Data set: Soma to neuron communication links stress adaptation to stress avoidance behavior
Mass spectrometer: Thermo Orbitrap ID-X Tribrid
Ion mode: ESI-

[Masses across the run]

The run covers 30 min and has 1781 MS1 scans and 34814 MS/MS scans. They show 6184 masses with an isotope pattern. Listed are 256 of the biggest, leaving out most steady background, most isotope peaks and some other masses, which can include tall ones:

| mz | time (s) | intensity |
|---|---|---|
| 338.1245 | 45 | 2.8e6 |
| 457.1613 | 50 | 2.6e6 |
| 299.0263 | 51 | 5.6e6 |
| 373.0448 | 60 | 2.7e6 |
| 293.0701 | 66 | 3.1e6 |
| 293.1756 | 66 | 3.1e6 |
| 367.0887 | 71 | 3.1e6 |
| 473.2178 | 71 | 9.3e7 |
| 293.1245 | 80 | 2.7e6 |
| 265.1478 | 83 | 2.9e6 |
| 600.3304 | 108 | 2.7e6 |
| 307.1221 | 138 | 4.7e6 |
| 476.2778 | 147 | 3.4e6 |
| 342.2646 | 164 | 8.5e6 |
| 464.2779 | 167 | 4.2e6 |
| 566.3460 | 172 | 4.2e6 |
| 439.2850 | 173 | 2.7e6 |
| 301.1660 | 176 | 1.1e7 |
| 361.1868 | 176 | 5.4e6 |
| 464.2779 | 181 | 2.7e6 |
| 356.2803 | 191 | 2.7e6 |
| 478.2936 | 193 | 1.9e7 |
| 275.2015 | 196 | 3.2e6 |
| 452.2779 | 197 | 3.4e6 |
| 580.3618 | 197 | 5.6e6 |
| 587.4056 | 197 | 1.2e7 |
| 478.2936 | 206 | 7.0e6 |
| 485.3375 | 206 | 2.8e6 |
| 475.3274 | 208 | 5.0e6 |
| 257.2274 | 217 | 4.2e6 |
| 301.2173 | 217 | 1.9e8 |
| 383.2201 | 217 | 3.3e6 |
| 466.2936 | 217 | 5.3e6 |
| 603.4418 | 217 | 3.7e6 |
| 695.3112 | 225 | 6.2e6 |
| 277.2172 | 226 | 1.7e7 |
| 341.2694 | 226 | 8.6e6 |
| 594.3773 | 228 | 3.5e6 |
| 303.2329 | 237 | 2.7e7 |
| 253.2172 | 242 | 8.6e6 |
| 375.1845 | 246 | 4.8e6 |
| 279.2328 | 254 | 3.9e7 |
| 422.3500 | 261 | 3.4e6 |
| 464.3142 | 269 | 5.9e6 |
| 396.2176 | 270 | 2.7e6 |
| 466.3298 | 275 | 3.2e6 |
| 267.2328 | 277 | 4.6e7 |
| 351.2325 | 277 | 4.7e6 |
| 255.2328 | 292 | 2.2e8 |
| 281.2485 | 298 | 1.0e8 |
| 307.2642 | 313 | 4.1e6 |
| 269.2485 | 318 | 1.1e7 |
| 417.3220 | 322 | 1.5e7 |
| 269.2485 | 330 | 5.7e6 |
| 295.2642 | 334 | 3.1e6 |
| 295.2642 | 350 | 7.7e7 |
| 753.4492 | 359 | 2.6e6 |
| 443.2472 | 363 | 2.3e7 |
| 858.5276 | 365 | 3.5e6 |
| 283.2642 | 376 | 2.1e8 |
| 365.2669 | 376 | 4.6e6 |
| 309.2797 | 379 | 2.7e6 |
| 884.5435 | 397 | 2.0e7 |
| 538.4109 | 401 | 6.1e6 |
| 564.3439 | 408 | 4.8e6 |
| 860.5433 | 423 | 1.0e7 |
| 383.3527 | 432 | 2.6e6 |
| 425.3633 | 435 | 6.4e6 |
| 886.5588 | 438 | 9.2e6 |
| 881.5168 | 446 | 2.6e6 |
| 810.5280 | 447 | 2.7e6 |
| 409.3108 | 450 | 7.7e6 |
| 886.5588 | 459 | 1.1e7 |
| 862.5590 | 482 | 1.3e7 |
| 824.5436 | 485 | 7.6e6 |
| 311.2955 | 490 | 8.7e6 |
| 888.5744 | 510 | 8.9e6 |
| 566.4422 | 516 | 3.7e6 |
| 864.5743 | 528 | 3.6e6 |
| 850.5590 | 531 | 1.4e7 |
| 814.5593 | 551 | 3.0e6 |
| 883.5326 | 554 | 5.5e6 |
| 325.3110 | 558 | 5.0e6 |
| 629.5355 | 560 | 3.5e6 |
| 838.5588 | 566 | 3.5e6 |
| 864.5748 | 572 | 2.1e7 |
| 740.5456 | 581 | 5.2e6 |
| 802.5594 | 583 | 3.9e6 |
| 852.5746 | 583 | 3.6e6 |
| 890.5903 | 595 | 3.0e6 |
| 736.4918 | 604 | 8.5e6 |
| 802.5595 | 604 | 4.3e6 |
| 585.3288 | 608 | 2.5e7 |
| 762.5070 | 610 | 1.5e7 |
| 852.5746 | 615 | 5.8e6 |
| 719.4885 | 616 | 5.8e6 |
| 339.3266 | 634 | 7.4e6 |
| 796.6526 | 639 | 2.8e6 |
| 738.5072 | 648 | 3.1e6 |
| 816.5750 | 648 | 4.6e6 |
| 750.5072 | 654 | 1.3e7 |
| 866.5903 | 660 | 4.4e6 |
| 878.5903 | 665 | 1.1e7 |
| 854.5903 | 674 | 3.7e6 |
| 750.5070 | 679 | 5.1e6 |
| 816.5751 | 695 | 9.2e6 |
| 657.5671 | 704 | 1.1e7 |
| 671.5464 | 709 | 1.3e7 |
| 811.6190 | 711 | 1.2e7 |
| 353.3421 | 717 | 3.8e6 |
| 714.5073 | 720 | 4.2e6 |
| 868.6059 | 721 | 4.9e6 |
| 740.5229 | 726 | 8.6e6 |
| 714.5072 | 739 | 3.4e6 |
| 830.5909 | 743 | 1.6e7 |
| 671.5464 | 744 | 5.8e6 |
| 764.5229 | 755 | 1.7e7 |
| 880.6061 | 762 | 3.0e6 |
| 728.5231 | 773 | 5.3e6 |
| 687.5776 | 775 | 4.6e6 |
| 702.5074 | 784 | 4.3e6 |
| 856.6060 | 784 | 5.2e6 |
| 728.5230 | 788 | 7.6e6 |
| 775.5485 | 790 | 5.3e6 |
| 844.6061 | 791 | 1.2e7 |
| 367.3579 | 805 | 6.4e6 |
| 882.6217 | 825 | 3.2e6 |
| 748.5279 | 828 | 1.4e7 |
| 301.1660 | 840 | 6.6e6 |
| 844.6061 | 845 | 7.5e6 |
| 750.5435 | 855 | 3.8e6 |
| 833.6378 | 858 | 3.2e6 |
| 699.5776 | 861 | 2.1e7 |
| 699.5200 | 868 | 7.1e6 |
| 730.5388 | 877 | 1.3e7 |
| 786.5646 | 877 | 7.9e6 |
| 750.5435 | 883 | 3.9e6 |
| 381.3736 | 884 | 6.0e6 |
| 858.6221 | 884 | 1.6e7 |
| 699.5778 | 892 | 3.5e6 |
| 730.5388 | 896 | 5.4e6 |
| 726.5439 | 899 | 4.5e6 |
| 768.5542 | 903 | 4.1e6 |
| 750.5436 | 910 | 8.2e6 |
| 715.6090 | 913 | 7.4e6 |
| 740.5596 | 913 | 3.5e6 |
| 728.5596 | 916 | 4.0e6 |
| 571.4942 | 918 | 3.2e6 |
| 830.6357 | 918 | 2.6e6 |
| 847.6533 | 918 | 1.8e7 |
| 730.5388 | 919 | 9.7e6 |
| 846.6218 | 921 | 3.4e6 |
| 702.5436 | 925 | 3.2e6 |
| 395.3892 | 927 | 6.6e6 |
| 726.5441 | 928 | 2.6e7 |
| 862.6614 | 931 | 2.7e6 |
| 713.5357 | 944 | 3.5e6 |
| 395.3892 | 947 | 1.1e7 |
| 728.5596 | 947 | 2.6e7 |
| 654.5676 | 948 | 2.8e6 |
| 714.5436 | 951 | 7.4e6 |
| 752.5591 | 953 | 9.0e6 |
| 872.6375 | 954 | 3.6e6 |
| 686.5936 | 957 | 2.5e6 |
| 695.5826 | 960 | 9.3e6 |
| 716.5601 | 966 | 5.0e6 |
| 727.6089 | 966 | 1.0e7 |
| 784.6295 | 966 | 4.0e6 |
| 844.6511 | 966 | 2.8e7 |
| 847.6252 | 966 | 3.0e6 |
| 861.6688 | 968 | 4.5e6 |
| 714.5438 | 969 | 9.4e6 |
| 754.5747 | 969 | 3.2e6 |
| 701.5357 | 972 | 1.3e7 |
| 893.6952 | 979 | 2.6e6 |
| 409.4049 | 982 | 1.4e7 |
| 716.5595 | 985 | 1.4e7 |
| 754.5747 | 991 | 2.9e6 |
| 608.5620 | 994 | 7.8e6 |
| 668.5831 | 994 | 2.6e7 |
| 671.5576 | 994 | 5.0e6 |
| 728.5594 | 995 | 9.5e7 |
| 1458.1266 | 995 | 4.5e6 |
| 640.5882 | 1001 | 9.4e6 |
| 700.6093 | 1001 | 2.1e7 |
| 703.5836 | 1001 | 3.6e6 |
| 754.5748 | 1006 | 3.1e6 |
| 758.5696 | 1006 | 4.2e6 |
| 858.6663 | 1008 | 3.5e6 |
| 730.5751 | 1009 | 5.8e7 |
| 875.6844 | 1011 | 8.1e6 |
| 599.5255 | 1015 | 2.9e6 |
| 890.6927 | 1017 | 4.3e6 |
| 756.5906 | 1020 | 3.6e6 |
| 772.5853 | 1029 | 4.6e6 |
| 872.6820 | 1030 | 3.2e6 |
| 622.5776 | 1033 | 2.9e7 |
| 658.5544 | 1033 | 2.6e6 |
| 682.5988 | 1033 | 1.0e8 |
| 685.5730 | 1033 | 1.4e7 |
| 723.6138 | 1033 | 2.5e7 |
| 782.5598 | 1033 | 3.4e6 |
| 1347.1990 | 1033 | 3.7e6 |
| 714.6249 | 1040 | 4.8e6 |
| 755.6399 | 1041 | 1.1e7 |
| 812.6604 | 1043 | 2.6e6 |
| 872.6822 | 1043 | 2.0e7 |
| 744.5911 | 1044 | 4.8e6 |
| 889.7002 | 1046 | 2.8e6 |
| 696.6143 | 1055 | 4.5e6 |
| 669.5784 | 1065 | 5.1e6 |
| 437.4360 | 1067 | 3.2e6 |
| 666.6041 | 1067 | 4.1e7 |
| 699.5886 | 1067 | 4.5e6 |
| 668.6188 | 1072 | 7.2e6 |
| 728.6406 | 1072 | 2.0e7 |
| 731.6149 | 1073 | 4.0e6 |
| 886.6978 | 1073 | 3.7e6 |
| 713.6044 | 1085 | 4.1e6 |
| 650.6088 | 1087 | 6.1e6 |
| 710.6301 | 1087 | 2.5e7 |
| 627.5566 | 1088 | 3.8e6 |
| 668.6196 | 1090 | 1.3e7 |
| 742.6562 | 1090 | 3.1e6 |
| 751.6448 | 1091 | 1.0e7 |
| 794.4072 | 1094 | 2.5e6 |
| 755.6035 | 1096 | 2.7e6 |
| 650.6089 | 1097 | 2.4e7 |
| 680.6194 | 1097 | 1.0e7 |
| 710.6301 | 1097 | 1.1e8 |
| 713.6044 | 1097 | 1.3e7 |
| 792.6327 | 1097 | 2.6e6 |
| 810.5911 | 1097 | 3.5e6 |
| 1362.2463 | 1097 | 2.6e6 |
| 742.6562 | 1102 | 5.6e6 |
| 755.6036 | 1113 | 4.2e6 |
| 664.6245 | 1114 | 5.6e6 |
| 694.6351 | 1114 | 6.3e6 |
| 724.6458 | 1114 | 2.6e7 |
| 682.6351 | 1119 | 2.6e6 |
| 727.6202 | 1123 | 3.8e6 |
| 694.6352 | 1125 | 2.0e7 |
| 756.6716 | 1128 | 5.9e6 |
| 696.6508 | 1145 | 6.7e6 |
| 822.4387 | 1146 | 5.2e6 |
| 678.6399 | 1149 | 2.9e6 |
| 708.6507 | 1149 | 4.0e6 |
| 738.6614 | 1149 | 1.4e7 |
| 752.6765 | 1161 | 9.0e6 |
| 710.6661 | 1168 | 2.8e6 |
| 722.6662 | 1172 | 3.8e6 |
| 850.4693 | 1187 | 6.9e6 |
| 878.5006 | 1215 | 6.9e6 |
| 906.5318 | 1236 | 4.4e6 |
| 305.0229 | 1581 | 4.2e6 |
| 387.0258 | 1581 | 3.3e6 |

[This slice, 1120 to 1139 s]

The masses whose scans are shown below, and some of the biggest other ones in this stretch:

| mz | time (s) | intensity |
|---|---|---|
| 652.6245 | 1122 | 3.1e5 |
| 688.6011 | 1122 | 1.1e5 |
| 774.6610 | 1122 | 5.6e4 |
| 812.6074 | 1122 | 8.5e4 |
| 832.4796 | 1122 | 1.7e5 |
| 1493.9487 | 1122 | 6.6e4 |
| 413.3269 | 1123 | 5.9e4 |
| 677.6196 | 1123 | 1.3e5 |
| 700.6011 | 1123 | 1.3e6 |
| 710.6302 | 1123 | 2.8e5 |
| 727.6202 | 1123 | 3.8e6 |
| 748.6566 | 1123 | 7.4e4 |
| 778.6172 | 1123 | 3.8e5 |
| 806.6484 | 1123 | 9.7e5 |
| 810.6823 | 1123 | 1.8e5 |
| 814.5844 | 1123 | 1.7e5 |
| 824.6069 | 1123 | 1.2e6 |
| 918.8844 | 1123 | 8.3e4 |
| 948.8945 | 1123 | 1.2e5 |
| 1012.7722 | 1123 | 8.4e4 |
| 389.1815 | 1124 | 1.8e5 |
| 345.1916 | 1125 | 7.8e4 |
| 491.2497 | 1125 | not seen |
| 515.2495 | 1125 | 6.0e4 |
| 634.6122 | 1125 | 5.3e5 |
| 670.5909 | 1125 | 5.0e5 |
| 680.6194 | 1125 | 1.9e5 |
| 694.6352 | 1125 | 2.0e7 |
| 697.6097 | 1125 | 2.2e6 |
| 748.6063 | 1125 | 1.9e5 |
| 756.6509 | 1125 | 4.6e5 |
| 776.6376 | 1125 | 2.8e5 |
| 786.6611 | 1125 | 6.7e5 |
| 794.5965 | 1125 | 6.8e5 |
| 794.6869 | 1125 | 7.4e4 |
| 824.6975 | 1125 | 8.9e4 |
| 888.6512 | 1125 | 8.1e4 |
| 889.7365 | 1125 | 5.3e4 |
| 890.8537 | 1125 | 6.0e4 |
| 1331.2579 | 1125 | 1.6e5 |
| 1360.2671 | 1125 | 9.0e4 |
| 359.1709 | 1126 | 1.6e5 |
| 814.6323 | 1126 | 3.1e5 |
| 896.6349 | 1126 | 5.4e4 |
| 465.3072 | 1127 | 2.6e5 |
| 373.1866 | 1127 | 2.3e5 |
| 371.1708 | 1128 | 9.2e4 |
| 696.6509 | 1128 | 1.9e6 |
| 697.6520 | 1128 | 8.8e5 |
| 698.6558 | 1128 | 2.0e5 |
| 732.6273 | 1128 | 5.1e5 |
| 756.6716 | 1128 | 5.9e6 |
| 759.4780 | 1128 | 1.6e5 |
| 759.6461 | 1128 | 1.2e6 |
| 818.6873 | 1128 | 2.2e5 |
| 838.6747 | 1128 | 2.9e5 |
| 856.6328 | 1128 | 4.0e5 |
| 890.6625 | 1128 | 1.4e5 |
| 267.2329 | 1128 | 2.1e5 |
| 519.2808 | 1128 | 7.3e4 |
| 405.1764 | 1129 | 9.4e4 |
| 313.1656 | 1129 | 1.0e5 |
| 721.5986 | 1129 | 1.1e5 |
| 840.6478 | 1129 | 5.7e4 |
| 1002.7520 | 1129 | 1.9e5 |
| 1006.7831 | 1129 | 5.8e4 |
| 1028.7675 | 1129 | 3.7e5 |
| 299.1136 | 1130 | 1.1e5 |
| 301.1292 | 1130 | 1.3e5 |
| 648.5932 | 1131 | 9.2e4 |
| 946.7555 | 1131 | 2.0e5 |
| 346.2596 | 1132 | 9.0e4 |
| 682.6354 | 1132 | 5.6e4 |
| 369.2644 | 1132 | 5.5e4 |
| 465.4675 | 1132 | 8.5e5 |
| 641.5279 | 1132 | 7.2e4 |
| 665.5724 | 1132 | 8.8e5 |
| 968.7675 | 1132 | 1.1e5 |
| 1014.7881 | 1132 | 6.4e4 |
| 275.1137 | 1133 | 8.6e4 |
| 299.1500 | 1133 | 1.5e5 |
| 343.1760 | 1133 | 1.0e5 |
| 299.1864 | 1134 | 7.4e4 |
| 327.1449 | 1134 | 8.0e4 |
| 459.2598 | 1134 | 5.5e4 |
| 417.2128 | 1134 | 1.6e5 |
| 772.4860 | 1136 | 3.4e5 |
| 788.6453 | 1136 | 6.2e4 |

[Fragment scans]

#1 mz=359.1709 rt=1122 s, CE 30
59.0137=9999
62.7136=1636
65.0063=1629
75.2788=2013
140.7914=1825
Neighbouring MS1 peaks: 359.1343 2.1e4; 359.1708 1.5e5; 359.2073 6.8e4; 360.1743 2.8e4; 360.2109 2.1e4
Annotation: The ion is C17H27O8-. A better scan would help confirm this. Estimated probability 0.91.
Annotated peaks: m/z 59.0137 C2H3O2-

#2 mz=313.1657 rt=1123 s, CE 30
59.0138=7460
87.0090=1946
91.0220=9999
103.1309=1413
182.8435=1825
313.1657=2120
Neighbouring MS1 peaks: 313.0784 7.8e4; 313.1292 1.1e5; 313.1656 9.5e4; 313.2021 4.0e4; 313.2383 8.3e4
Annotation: Ion formula probably C16H25O6-. A better scan would help confirm this. The spectrum may be mixed.

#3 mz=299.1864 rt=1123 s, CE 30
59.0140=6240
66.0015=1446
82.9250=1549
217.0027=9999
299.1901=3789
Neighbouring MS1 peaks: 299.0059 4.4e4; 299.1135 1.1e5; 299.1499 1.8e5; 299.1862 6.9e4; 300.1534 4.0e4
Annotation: Ion formula probably C16H27O5-. A better scan would help confirm this. The spectrum may be mixed.

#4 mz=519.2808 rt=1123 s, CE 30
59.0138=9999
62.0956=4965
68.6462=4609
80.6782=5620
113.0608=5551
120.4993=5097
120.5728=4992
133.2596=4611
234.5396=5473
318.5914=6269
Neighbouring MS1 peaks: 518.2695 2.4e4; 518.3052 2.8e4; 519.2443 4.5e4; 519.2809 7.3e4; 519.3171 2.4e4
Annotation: Ion formula probably C25H43O11-. This ion alone may not settle the call. Some main peaks are unassigned, so the spectrum may be mixed.

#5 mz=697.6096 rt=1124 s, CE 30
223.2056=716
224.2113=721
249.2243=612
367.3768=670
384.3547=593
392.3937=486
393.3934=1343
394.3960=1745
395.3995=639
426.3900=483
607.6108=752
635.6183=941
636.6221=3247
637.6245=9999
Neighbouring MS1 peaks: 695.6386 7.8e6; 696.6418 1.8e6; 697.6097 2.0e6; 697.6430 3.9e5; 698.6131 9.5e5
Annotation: Reads as inorganic or metal-containing ion. Estimated probability 0.80.

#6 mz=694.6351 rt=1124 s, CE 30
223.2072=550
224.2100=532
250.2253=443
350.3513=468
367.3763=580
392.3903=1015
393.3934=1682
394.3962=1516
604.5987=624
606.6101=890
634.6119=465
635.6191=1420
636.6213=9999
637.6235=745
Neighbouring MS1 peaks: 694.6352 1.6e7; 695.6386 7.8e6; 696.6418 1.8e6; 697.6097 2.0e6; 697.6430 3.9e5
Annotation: Ion formula probably C43H84NO5-. Some main peaks are unassigned, so the spectrum may be mixed.

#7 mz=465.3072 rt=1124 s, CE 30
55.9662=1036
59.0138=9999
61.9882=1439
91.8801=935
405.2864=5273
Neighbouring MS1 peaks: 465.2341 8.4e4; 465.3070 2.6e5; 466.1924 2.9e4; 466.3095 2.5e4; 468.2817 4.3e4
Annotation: Formula candidates: C24H41N4O5-, score 0.58. Under C24H41N4O5-: assigned product ions: 405.2864 C22H37N4O3-, 59.0138 C2H3O2-. Mass differences fit C2H4O2 to 405.2864.

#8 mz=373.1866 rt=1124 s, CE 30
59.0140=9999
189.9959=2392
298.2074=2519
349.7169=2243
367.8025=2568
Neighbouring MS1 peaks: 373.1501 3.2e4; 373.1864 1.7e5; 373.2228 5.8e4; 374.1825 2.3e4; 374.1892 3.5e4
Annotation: Ion formula probably C18H29O8-. A better scan would help confirm this. Estimated probability 0.89.
Annotated peaks: m/z 59.0140 C2H3O2-

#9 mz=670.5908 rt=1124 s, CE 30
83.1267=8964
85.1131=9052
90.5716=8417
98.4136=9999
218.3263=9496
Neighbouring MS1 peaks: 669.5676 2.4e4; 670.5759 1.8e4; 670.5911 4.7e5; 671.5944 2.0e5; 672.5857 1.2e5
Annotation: Appears at about the same time as scan 6, and the two masses fit one molecule, C41H81NO3, as [M+CH3COO]- there and [M+Cl]- here. So this ion is probably C41H81ClNO3-.

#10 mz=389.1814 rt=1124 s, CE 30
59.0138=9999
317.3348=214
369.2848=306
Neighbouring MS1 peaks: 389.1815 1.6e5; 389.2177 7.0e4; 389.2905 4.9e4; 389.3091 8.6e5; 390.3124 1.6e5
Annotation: Ion formula probably C18H29O9-. Estimated probability 0.88. The spectrum may be mixed.
Annotated peaks: m/z 59.0138 C2H3O2-

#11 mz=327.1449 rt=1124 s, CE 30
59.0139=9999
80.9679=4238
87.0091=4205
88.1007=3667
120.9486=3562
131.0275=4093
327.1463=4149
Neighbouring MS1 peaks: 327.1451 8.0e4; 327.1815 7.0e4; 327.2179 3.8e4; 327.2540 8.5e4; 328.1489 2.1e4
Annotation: Ion formula probably C16H23O7-. This ion alone may not settle the call. The spectrum may be mixed.

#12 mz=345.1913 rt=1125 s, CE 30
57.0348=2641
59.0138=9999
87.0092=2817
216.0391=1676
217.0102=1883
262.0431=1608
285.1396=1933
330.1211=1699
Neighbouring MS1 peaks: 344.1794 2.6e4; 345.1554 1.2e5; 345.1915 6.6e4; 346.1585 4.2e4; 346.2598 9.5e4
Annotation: The ion is C17H29O7-. A better scan would help confirm this. Estimated probability 0.95. The spectrum may be mixed.
Annotated peaks: m/z 87.0092 C3H3O3-; m/z 59.0138 C2H3O2-; m/z 57.0348 C3H5O-

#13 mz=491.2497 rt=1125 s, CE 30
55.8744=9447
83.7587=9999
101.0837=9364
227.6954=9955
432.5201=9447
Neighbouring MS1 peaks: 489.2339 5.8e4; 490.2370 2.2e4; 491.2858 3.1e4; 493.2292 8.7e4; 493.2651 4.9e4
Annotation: Ion formula probably C23H39O11-. This ion alone may not settle the call. Some main peaks are unassigned, so the spectrum may be mixed.

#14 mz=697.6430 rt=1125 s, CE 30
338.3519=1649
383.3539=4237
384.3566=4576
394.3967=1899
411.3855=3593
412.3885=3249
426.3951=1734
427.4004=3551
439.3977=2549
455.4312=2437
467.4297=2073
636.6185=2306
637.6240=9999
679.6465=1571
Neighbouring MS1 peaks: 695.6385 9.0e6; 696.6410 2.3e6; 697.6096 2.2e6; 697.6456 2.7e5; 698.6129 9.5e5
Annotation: Mass differences fit C2H4O2 to 637.6240. The spectrum may be mixed.

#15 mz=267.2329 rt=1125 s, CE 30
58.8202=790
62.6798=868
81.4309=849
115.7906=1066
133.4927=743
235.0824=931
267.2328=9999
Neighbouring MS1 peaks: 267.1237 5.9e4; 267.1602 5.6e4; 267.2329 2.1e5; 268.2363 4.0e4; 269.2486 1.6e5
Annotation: The ion is C17H31O2-. A better scan would help confirm this.

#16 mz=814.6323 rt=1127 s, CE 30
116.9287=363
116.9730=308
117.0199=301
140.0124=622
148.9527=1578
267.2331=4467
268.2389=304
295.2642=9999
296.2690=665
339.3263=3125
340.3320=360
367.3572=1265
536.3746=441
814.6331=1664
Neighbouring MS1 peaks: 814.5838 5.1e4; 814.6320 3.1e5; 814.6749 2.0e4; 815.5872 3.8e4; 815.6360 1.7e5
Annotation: Level 3: PE 41:1 | C46H90NO8P | [M-H]-. Only the total of carbons and double bonds is known.
Annotated peaks: m/z 814.6331 precursor; m/z 367.3572 C24H47O2-; m/z 339.3263 C22H43O2-; m/z 295.2642 C19H35O2-; m/z 267.2331 C17H31O2-; m/z 148.9527 C2NO5P-•; m/z 140.0124 C2H7NO4P-

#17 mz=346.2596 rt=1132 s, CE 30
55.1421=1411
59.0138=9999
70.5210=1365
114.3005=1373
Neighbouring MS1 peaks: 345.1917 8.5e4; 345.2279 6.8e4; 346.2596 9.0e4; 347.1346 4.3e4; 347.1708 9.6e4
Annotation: The ion is C18H36NO5-. A better scan would help confirm this. Estimated probability 0.94.
Annotated peaks: m/z 59.0138 C2H3O2-

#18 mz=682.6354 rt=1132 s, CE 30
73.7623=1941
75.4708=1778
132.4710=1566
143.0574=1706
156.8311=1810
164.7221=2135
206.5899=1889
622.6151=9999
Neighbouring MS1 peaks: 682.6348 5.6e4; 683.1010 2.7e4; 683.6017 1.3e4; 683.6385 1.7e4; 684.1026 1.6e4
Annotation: Likely the lipid Cer 41:0;O2 (C41H83NO3, [M+HCOO]-).

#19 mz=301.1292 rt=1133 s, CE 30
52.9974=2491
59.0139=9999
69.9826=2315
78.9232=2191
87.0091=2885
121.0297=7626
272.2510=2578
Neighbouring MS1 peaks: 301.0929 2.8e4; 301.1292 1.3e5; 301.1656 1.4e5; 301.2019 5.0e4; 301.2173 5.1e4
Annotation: Ion formula probably C14H21O7-. Estimated probability 0.68. The spectrum may be mixed.
Annotated peaks: m/z 121.0297 C7H5O2-; m/z 87.0091 C3H3O3-; m/z 59.0139 C2H3O2-

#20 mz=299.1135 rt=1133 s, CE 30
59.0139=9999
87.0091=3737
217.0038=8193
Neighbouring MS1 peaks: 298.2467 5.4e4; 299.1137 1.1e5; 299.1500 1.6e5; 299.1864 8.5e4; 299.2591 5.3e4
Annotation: Ion formula probably C14H19O7-. A better scan would help confirm this. Estimated probability 0.85. The spectrum may be mixed.
Annotated peaks: m/z 87.0091 C3H3O3-; m/z 59.0139 C2H3O2-

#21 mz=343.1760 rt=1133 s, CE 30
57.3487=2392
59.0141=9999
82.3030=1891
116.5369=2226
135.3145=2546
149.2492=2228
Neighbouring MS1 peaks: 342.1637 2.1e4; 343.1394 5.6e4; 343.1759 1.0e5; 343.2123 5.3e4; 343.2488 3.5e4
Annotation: Ion formula probably C17H27O7-. A better scan would help confirm this. The spectrum may be mixed.

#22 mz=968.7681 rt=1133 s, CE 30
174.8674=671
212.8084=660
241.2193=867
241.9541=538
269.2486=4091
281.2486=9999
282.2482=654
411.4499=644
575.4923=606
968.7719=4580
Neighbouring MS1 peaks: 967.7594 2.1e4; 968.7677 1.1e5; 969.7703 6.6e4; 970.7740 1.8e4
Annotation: Likely formula C56H108NO9P ([M-H]-, ion C56H107NO9P-). Estimated probability 0.73.
Possible structures for C56H108NO9P [M-H]- (probability): CCCCCCC=CCCCCCCCCCC(=O)OCC(COP(=O)(O)OCCNC(=O)CCCCCCCCCCCCCCC)OC(=O)CCCCCCCCCCCCCCCC (0.09); CCCCCCCCC=CCCCCCCCC(=O)OC(COC(=O)CCCCCCCCCCCCCCCC)COP(=O)(O)OCCNC(=O)CCCCCCCCCCCCCCC (0.07); other (0.84)
Annotated peaks: m/z 968.7719 precursor; m/z 281.2486 C18H33O2-; m/z 269.2486 C17H33O2-

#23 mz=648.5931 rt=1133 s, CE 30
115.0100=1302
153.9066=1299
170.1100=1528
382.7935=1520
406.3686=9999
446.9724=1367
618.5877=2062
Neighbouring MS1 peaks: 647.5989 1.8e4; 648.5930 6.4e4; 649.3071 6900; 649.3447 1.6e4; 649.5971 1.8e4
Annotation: Tentatively the lipid Cer 41:2;O3 (C41H79NO4, [M-H]-). A better scan would help confirm this. Estimated probability 0.57.
Annotated peaks: m/z 406.3686 C26H48NO2-; m/z 170.1100 C13H14-•

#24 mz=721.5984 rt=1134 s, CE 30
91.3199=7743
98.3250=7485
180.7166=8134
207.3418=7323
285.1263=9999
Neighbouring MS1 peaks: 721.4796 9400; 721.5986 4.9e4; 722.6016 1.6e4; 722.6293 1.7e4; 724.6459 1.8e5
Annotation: Ion formula probably C44H81O7-. A better scan would help confirm this. Some main peaks are unassigned, so the spectrum may be mixed.

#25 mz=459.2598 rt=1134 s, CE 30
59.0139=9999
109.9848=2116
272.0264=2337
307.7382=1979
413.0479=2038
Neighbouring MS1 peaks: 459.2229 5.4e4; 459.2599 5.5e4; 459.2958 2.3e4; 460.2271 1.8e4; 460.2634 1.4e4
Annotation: Formula candidates: C23H39O9-, score 0.18. The spectrum may be mixed.

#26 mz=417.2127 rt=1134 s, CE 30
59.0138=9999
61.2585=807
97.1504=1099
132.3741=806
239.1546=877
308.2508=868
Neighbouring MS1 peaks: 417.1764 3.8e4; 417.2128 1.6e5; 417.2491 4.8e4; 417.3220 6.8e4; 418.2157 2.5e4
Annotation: The ion is C20H33O9-. A better scan would help confirm this. Estimated probability 0.96. The spectrum may be mixed.
Annotated peaks: m/z 59.0138 C2H3O2-

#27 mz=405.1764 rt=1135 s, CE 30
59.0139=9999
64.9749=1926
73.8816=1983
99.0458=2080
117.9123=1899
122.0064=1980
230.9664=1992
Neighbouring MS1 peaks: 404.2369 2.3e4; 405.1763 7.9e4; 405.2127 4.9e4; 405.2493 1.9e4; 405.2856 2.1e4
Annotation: Ion formula probably C18H29O10-. Estimated probability 0.65. The spectrum may be mixed.
Annotated peaks: m/z 99.0458 C5H7O2-; m/z 59.0139 C2H3O2-

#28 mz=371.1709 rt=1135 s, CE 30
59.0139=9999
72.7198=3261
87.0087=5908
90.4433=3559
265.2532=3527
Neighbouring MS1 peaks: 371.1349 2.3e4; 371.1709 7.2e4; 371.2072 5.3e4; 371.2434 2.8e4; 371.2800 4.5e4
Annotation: The ion is C18H27O8-. Estimated probability 0.90. The spectrum may be mixed.
Annotated peaks: m/z 87.0087 C3H3O3-; m/z 59.0139 C2H3O2-

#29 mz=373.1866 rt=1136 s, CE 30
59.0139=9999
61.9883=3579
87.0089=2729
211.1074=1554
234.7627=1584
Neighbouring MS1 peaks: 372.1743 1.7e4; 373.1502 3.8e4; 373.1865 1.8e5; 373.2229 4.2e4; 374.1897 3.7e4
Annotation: Ion formula probably C18H29O8-. Estimated probability 0.85.
Annotated peaks: m/z 87.0089 C3H3O3-; m/z 59.0139 C2H3O2-

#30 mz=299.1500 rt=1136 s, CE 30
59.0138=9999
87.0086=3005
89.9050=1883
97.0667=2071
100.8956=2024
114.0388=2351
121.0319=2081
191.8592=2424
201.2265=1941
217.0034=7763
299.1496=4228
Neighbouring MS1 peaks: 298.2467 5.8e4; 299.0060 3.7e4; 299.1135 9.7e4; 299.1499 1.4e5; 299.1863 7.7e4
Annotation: Ion formula probably C15H23O6-. This ion alone may not settle the call. The spectrum may be mixed.

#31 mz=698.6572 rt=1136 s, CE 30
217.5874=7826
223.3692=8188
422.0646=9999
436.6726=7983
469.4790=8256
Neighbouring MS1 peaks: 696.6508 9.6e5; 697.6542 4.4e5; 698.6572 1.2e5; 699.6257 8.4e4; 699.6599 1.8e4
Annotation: Ion formula probably C43H86NO5-. The selected precursor is its M+2 isotope peak.

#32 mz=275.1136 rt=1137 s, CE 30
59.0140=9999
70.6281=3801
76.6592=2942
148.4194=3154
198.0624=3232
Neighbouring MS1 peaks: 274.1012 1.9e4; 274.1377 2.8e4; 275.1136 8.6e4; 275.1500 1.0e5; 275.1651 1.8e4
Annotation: The ion is C12H19O7-. A better scan would help confirm this. The spectrum may be mixed.

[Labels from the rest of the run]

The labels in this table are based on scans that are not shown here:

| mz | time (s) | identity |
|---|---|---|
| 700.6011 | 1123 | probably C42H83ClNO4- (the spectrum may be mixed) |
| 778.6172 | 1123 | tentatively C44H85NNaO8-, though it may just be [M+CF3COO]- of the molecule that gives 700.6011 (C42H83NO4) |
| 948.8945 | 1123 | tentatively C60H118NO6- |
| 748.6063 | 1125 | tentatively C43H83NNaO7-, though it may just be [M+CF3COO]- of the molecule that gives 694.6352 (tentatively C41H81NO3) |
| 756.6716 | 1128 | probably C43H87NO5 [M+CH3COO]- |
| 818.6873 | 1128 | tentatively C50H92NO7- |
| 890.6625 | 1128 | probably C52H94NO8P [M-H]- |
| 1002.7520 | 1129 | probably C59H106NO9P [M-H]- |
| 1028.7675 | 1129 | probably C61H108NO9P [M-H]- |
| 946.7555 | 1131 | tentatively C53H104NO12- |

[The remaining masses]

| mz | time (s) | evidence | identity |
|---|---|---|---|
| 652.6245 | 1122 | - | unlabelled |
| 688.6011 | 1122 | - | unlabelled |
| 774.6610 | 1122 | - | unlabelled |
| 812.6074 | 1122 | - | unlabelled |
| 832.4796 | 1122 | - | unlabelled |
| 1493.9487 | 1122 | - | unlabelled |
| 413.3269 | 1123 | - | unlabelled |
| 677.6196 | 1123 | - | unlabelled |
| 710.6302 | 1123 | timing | probably [M+HCOO]- of the molecule that gives 700.6011 (C42H83NO4) |
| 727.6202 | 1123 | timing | probably [M+NO3]- of the molecule that gives 700.6011 (C42H83NO4) |
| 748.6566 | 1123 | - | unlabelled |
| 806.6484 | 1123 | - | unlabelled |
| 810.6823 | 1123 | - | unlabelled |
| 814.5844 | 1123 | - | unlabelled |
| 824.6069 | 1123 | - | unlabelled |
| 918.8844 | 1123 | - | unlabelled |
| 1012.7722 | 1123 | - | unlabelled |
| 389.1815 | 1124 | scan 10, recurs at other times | tentatively C18H29O9- (the spectrum may be mixed) (perhaps background, or a peak's tail) |
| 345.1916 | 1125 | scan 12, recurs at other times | probably C17H29O7- (the spectrum may be mixed) (perhaps background, or a peak's tail) |
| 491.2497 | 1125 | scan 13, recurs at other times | tentatively C23H39O11- (the spectrum may be mixed) (not in the survey scan, so doubtful) (perhaps background, or a peak's tail) |
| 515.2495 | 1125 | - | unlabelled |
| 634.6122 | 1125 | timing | probably [M-H]- of the molecule that gives 694.6352 (tentatively C41H81NO3) |
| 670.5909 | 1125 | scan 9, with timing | probably [M+Cl]- of the molecule that gives 694.6352 (tentatively C41H81NO3) |
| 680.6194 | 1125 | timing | probably [M+HCOO]- of the molecule that gives 694.6352 (tentatively C41H81NO3) |
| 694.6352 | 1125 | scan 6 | tentatively C43H84NO5- (the spectrum may be mixed), which with 634.6122, 680.6194, 670.5909 and 697.6097 fits [M+CH3COO]- of C41H81NO3 |
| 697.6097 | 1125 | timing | probably [M+NO3]- of the molecule that gives 694.6352 (tentatively C41H81NO3) |
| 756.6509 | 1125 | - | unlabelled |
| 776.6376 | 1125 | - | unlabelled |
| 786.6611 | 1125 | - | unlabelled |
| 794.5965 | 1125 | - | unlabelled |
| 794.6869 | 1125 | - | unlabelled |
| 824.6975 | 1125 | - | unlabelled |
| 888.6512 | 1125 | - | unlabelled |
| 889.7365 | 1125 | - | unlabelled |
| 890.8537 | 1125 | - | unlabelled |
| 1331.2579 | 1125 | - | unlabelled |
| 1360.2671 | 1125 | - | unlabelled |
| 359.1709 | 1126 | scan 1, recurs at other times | probably C17H27O8- (perhaps background, or a peak's tail) |
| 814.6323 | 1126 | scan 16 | PE 41:1, C46H90NO8P [M-H]- |
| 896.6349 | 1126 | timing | probably [M-H+CH3COONa]- of the molecule that gives 814.6323 (PE 41:1) |
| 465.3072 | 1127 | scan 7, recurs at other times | unlabelled (perhaps background, or a peak's tail) |
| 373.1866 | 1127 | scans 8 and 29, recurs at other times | tentatively C18H29O8- (perhaps background, or a peak's tail) |
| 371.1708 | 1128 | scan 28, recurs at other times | C18H27O8- (the spectrum may be mixed) (perhaps background, or a peak's tail) |
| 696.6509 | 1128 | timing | probably [M-H]- of the molecule that gives 756.6716 (C43H87NO5) |
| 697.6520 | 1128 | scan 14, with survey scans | probably an isotope peak of 696.6509 |
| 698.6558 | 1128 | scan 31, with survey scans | probably an isotope peak of 696.6509 |
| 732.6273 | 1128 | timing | probably [M+Cl]- of the molecule that gives 756.6716 (C43H87NO5) |
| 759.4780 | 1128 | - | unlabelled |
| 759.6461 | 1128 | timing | probably [M+NO3]- of the molecule that gives 756.6716 (C43H87NO5) |
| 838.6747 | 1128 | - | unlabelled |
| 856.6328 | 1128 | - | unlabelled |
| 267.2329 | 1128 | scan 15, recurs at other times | probably C17H31O2- (perhaps background, or a peak's tail) |
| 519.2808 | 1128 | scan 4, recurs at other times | tentatively C25H43O11- (the spectrum may be mixed) (perhaps background, or a peak's tail) |
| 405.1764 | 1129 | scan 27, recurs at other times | tentatively C18H29O10- (the spectrum may be mixed) (perhaps background, or a peak's tail) |
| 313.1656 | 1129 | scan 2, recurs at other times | tentatively C16H25O6- (the spectrum may be mixed) (perhaps background, or a peak's tail) |
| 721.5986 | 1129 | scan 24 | tentatively C44H81O7- (the spectrum may be mixed) |
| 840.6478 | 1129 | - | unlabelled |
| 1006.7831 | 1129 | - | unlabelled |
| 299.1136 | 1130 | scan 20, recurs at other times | tentatively C14H19O7- (the spectrum may be mixed) (perhaps background, or a peak's tail) |
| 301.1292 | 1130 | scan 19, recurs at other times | tentatively C14H21O7- (the spectrum may be mixed) (perhaps background, or a peak's tail) |
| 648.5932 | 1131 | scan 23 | tentatively Cer 41:2;O3, C41H79NO4 [M-H]- |
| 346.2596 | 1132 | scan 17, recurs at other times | probably C18H36NO5- (perhaps background, or a peak's tail) |
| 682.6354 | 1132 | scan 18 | likely Cer 41:0;O2, C41H83NO3 [M+HCOO]- |
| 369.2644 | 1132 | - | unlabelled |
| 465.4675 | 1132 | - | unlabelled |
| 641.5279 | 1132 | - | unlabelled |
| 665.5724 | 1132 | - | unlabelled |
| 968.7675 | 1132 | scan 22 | probably C56H108NO9P [M-H]- |
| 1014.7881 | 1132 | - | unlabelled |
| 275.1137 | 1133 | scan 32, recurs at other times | probably C12H19O7- (the spectrum may be mixed) (perhaps background, or a peak's tail) |
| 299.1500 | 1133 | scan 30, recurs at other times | tentatively C15H23O6- (the spectrum may be mixed) (perhaps background, or a peak's tail) |
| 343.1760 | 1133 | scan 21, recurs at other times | tentatively C17H27O7- (the spectrum may be mixed) (perhaps background, or a peak's tail) |
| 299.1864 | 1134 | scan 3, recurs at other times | tentatively C16H27O5- (the spectrum may be mixed) (perhaps background, or a peak's tail) |
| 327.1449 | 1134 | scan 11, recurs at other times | tentatively C16H23O7- (the spectrum may be mixed) (perhaps background, or a peak's tail) |
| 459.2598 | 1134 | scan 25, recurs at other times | unlabelled (perhaps background, or a peak's tail) |
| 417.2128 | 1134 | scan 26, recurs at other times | probably C20H33O9- (the spectrum may be mixed) (perhaps background, or a peak's tail) |
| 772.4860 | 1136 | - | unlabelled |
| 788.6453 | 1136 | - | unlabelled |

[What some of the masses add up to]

- At 1123 s, 3 masses probably come from one molecule, C42H83NO4: 700.6011 [M+Cl]-, 710.6302 [M+HCOO]- and 727.6202 [M+NO3]-.
- At 1125 s, 5 masses probably come from one molecule, C41H81NO3: 694.6352 [M+CH3COO]-, 634.6122 [M-H]-, 680.6194 [M+HCOO]-, 670.5909 [M+Cl]- and 697.6097 [M+NO3]-.
- At 1126 s, 2 masses probably come from one molecule, PE 41:1 (C46H90NO8P): 814.6323 [M-H]- and 896.6349 [M-H+CH3COONa]-.
- At 1128 s, 4 masses probably come from one molecule, C43H87NO5: 756.6716 [M+CH3COO]-, 696.6509 [M-H]-, 732.6273 [M+Cl]- and 759.6461 [M+NO3]-.